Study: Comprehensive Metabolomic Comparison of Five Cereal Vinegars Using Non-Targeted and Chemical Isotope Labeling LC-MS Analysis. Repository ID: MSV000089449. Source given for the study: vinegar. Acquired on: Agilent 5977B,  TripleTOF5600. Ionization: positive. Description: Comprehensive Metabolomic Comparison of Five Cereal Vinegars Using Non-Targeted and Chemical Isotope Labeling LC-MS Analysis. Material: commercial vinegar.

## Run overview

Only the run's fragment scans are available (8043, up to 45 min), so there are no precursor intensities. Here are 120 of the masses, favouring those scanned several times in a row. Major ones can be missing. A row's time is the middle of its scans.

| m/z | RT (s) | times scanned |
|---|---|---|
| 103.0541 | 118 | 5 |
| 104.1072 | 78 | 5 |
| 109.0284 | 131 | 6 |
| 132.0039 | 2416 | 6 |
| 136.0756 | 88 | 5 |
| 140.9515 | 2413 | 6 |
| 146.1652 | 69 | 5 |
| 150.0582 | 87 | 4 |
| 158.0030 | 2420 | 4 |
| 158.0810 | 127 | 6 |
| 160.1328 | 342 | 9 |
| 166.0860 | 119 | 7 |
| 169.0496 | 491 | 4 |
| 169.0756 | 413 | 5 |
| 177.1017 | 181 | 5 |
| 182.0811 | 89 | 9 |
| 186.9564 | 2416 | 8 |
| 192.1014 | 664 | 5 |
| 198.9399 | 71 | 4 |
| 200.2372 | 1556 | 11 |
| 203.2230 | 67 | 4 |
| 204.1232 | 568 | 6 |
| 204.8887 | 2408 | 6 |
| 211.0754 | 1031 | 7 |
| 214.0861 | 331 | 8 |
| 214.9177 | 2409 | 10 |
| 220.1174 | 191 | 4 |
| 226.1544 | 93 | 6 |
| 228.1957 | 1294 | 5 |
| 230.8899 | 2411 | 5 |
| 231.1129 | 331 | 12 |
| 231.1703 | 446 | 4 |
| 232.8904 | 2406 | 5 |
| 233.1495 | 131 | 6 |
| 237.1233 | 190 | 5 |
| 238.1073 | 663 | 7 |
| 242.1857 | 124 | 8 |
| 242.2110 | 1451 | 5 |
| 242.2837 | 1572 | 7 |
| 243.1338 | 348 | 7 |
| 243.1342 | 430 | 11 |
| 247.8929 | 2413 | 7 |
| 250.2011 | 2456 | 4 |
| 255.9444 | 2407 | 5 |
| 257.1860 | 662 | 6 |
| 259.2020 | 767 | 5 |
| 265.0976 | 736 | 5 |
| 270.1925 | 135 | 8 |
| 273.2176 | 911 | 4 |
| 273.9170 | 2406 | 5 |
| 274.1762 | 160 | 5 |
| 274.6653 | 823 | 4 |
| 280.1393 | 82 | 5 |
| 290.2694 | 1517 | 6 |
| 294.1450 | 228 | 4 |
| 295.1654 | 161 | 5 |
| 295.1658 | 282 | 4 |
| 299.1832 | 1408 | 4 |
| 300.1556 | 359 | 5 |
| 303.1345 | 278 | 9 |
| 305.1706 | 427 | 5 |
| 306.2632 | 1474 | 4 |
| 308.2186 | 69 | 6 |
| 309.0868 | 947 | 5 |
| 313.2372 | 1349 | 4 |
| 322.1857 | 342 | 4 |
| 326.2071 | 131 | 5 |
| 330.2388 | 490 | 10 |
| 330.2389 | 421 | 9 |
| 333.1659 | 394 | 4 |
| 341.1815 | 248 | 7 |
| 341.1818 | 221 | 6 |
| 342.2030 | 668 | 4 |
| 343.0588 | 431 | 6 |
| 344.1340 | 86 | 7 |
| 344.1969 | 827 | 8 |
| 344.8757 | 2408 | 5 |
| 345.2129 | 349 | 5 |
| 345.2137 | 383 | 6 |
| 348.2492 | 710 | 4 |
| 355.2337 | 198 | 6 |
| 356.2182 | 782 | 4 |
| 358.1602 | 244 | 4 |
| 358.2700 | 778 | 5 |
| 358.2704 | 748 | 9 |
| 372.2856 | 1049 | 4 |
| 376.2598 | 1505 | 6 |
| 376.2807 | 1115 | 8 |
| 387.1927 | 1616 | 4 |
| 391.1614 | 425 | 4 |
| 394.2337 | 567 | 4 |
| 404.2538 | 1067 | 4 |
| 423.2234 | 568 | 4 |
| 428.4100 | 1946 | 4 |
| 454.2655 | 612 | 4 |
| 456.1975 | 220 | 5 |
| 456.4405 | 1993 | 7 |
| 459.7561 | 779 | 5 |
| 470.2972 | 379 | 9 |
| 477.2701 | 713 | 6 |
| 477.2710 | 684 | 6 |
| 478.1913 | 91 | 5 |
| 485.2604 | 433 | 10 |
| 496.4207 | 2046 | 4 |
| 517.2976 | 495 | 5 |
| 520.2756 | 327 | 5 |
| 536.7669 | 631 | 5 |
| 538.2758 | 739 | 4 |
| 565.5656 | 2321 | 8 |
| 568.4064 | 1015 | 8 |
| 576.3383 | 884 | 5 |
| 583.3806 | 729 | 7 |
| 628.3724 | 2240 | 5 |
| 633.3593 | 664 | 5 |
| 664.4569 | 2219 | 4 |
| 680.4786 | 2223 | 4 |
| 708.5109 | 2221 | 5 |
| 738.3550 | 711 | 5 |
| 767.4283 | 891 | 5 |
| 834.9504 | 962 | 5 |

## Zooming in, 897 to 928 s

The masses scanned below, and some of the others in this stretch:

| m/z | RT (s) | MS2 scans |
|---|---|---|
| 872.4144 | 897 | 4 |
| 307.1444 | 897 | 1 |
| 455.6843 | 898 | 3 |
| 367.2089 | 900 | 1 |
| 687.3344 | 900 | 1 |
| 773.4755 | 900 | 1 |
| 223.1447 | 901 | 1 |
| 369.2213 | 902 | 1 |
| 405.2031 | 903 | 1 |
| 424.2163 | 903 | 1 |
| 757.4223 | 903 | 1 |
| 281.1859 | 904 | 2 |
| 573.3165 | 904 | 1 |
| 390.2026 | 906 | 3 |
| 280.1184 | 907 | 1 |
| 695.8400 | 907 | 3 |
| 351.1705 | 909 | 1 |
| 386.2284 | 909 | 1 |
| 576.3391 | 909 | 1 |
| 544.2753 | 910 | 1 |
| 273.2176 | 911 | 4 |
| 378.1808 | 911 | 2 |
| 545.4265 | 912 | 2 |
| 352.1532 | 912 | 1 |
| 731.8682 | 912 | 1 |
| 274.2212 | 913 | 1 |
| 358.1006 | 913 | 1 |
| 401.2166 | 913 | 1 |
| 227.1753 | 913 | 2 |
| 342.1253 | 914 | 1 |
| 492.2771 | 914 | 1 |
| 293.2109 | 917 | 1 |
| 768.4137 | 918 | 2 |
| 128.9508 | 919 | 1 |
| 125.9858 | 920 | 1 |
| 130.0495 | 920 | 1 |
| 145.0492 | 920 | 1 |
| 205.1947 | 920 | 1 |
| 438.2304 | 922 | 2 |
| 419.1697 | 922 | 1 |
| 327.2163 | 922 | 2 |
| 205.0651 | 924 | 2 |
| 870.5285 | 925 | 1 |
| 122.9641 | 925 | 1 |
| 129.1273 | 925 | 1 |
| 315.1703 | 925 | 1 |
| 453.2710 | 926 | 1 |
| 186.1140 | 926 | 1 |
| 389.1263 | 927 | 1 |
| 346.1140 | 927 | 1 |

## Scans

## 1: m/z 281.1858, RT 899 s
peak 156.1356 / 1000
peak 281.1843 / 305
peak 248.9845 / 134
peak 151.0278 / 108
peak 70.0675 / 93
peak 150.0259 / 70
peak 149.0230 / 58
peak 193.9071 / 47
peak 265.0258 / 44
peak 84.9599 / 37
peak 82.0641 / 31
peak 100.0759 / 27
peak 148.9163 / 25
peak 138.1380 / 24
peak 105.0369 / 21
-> Tentative composition C15H25N2O3+. Much of the strong signal is not assigned to this ion.

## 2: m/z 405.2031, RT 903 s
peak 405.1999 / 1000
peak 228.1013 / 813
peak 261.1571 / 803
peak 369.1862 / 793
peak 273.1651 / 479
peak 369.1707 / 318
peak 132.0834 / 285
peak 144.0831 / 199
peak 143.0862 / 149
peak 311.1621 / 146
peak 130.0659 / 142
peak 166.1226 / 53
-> Small ions: 143.0862 C11H11+, 130.0659 C9H8N+. Commonly read as 130.0659 (indole methylene), though other structures fit.

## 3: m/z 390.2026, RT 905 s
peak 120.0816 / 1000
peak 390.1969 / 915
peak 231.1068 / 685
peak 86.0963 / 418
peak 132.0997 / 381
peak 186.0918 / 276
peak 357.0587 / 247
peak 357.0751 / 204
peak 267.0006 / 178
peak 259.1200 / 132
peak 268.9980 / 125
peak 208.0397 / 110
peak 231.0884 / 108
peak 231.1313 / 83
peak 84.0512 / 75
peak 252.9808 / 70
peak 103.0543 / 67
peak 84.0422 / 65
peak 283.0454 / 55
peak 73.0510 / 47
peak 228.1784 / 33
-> Small ions: 120.0816 C8H10N+, 103.0543 C8H7+, 86.0963 C5H12N+. Commonly read as 120.0816 (phenylalanine immonium), 86.0963 (leucine or isoleucine immonium), though other structures fit.

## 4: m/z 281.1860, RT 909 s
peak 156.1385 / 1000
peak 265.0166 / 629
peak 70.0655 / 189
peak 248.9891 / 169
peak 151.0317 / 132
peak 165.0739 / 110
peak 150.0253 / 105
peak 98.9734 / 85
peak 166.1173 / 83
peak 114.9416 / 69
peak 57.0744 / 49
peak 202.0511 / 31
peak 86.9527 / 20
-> Likely formula C15H24N2O3 ([M+H]+, ion C15H25N2O3+). A better scan would help confirm this. Confidence 0.78.
Assigned peaks:
m/z 70.0655 C4H8N+
m/z 156.1385 C9H18NO+

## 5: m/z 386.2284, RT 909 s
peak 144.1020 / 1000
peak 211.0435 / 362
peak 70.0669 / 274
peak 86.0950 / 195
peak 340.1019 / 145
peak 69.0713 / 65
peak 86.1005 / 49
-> Tentative composition C18H32N3O6+. Confidence 0.68.
Assigned peaks:
m/z 144.1020 C7H14NO2+

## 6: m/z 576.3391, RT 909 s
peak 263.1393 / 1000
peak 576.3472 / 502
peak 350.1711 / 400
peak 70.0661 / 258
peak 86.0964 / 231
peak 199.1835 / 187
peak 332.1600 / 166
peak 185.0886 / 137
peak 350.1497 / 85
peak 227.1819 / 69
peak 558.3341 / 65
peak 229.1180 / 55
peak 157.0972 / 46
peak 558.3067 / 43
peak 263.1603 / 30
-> Small ions: 86.0964 C5H12N+, 70.0661 C4H8N+. Commonly read as 86.0964 (leucine or isoleucine immonium), 70.0661 (proline immonium), though other structures fit.

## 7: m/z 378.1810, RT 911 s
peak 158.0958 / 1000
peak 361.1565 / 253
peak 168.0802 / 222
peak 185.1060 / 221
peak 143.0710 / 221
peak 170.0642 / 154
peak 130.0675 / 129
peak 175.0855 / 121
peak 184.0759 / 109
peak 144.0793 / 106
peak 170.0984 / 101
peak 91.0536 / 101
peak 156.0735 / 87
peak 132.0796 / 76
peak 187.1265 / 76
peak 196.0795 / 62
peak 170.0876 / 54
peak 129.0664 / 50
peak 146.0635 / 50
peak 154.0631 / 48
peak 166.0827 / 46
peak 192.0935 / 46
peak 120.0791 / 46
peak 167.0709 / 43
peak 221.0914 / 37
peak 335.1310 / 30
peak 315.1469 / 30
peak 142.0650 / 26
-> Precursor loses NH3 to 361.1565. Small ions: 158.0958 C11H12N+, 143.0710 C7H11O3+, 91.0536 C7H7+.

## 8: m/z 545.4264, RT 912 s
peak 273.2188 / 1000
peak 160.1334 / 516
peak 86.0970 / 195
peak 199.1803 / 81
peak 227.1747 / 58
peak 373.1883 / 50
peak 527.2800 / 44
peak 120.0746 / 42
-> Ion formula C28H57N4O6+; adduct and structure open. Confidence 0.97. Class: Carboxylic acids and derivatives.
Assigned peaks:
m/z 86.0970 C5H12N+
m/z 160.1334 C8H18NO2+
m/z 199.1803 C11H23N2O+
m/z 227.1747 C12H23N2O2+
m/z 273.2188 C14H29N2O3+

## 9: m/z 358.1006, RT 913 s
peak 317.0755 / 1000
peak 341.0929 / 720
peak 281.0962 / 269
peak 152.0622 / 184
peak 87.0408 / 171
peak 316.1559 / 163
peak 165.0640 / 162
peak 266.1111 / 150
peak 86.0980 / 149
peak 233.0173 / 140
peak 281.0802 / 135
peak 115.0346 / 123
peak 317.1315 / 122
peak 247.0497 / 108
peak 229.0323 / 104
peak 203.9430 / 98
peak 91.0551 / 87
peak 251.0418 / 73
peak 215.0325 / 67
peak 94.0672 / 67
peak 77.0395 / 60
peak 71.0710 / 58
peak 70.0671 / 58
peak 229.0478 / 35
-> Small ions: 91.0551 C7H7+, 77.0395 C6H5+.

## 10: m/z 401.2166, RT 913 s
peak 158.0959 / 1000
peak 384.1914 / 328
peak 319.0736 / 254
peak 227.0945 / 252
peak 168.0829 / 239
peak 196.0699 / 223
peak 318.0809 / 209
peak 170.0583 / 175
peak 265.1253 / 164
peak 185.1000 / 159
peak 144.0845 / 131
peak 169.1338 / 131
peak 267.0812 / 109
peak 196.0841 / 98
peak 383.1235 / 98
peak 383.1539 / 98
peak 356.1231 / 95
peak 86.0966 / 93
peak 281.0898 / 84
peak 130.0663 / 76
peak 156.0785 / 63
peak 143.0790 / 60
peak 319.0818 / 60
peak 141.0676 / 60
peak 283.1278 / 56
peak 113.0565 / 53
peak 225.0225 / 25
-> Precursor loses NH3 to 384.1914. Small ions: 158.0959 C11H12N+, 86.0966 C5H12N+.

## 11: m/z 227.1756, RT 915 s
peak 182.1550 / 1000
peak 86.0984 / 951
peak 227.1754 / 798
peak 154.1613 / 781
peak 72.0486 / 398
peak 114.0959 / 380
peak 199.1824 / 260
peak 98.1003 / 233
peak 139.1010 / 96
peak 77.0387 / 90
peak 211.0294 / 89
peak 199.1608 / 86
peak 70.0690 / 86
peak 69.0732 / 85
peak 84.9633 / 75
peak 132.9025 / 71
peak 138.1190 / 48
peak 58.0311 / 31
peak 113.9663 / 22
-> Tentative composition C12H23N2O2+. A better scan would help confirm this. Much of the strong signal is not assigned to this ion.

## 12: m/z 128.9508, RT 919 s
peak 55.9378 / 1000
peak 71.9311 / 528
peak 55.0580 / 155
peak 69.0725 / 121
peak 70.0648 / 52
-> Likely inorganic or metal-containing ion. Confidence 0.80.

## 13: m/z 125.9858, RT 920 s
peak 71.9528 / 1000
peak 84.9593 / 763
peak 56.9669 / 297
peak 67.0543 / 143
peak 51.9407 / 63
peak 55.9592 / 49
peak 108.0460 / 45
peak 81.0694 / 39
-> Likely inorganic or metal-containing ion. Confidence 0.80.

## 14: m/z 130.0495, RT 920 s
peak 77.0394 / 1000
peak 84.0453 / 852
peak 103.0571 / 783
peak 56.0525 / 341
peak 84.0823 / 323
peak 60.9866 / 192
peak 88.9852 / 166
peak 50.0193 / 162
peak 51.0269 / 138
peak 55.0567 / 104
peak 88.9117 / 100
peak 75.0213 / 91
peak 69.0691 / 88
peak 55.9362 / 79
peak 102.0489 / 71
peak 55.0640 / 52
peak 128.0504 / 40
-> Ion formula C5H8NO3+; adduct and structure open. Much of the strong signal is not assigned to this ion.

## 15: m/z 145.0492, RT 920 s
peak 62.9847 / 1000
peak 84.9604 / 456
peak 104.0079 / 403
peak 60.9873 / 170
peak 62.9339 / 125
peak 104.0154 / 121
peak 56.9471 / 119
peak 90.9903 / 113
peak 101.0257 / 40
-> Ion formula C6H9O4+; adduct and structure open. Much of the strong signal is not assigned to this ion.

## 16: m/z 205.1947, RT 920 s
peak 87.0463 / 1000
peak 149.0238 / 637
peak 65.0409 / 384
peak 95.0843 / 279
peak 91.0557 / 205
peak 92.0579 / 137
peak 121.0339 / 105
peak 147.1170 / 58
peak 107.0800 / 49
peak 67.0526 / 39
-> Tentative composition C15H25+. This spectrum alone may not be enough to confirm it. Much of the strong signal is not assigned to this ion.

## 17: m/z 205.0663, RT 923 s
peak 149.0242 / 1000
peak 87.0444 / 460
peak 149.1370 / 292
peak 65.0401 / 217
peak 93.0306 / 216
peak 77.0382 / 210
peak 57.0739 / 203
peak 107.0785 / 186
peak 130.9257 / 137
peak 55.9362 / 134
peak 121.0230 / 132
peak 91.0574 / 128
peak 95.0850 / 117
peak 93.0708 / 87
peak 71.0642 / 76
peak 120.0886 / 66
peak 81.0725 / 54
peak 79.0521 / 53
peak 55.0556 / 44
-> Small ions: 87.0444 C4H7O2+, 77.0382 C6H5+.

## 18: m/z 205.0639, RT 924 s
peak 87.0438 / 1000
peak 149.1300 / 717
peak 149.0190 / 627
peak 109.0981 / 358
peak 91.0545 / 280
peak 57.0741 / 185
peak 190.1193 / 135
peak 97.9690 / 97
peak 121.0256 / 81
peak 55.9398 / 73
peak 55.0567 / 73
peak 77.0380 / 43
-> Tentative composition C7H13N2O3S+. Much of the strong signal is not assigned to this ion.

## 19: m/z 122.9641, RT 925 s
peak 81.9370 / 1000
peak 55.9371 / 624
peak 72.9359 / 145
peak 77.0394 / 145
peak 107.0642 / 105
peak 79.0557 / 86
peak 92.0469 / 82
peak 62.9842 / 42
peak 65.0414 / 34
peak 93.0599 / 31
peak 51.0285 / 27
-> Likely inorganic or metal-containing ion. Confidence 0.80.

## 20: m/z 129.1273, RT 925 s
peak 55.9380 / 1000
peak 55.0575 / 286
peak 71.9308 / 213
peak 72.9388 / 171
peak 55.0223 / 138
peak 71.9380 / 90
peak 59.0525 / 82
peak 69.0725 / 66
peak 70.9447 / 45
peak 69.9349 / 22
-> Likely formula C8H16O ([M+H]+, ion C8H17O+). Much of the strong signal is not assigned to this ion.

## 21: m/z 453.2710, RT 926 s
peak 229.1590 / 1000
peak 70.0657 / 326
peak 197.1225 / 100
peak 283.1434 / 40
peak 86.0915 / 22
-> Likely formula C22H36N4O6 ([M+H]+, ion C22H37N4O6+). Confidence 0.93.
Assigned peaks:
m/z 70.0657 C4H8N+
m/z 229.1590 C16H21O+

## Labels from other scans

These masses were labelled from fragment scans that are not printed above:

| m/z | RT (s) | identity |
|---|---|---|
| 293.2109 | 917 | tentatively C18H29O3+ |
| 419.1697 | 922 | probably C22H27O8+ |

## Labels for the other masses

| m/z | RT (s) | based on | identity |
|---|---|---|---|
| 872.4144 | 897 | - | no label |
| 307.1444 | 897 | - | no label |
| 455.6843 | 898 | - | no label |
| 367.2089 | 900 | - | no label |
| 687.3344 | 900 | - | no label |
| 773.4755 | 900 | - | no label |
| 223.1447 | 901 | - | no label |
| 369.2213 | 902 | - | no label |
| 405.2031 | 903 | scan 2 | no label |
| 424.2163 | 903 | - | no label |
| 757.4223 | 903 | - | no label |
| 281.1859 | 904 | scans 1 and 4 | probably C15H24N2O3 [M+H]+ |
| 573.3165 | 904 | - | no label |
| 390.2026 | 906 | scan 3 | no label |
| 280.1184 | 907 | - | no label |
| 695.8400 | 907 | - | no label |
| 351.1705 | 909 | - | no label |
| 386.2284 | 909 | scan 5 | tentatively C18H32N3O6+ |
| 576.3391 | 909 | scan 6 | no label |
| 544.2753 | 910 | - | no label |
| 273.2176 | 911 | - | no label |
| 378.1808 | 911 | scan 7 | no label |
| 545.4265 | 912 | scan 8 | C28H57N4O6+ |
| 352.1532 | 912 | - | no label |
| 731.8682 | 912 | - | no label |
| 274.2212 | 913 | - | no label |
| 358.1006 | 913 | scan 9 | no label |
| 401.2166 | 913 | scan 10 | no label |
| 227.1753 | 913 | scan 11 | tentatively C12H23N2O2+ (the spectrum may be mixed) |
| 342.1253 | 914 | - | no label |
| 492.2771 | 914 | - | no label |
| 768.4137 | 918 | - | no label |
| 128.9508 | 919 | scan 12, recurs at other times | probably an inorganic or metal-containing ion (perhaps background, or a peak's tail) |
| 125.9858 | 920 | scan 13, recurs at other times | probably an inorganic or metal-containing ion (perhaps background, or a peak's tail) |
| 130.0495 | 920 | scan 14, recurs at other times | probably C5H8NO3+ (the spectrum may be mixed) (perhaps background, or a peak's tail) |
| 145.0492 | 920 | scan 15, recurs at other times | probably C6H9O4+ (the spectrum may be mixed) (perhaps background, or a peak's tail) |
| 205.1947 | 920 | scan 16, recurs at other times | tentatively C15H25+ (the spectrum may be mixed) (perhaps background, or a peak's tail) |
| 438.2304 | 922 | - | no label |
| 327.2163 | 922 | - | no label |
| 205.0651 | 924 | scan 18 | tentatively C7H13N2O3S+ (the spectrum may be mixed) |
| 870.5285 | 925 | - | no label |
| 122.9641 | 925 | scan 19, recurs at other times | probably an inorganic or metal-containing ion (perhaps background, or a peak's tail) |
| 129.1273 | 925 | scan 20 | probably C8H16O [M+H]+ (the spectrum may be mixed) |
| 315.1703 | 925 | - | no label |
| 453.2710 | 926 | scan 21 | probably C22H36N4O6 [M+H]+ |
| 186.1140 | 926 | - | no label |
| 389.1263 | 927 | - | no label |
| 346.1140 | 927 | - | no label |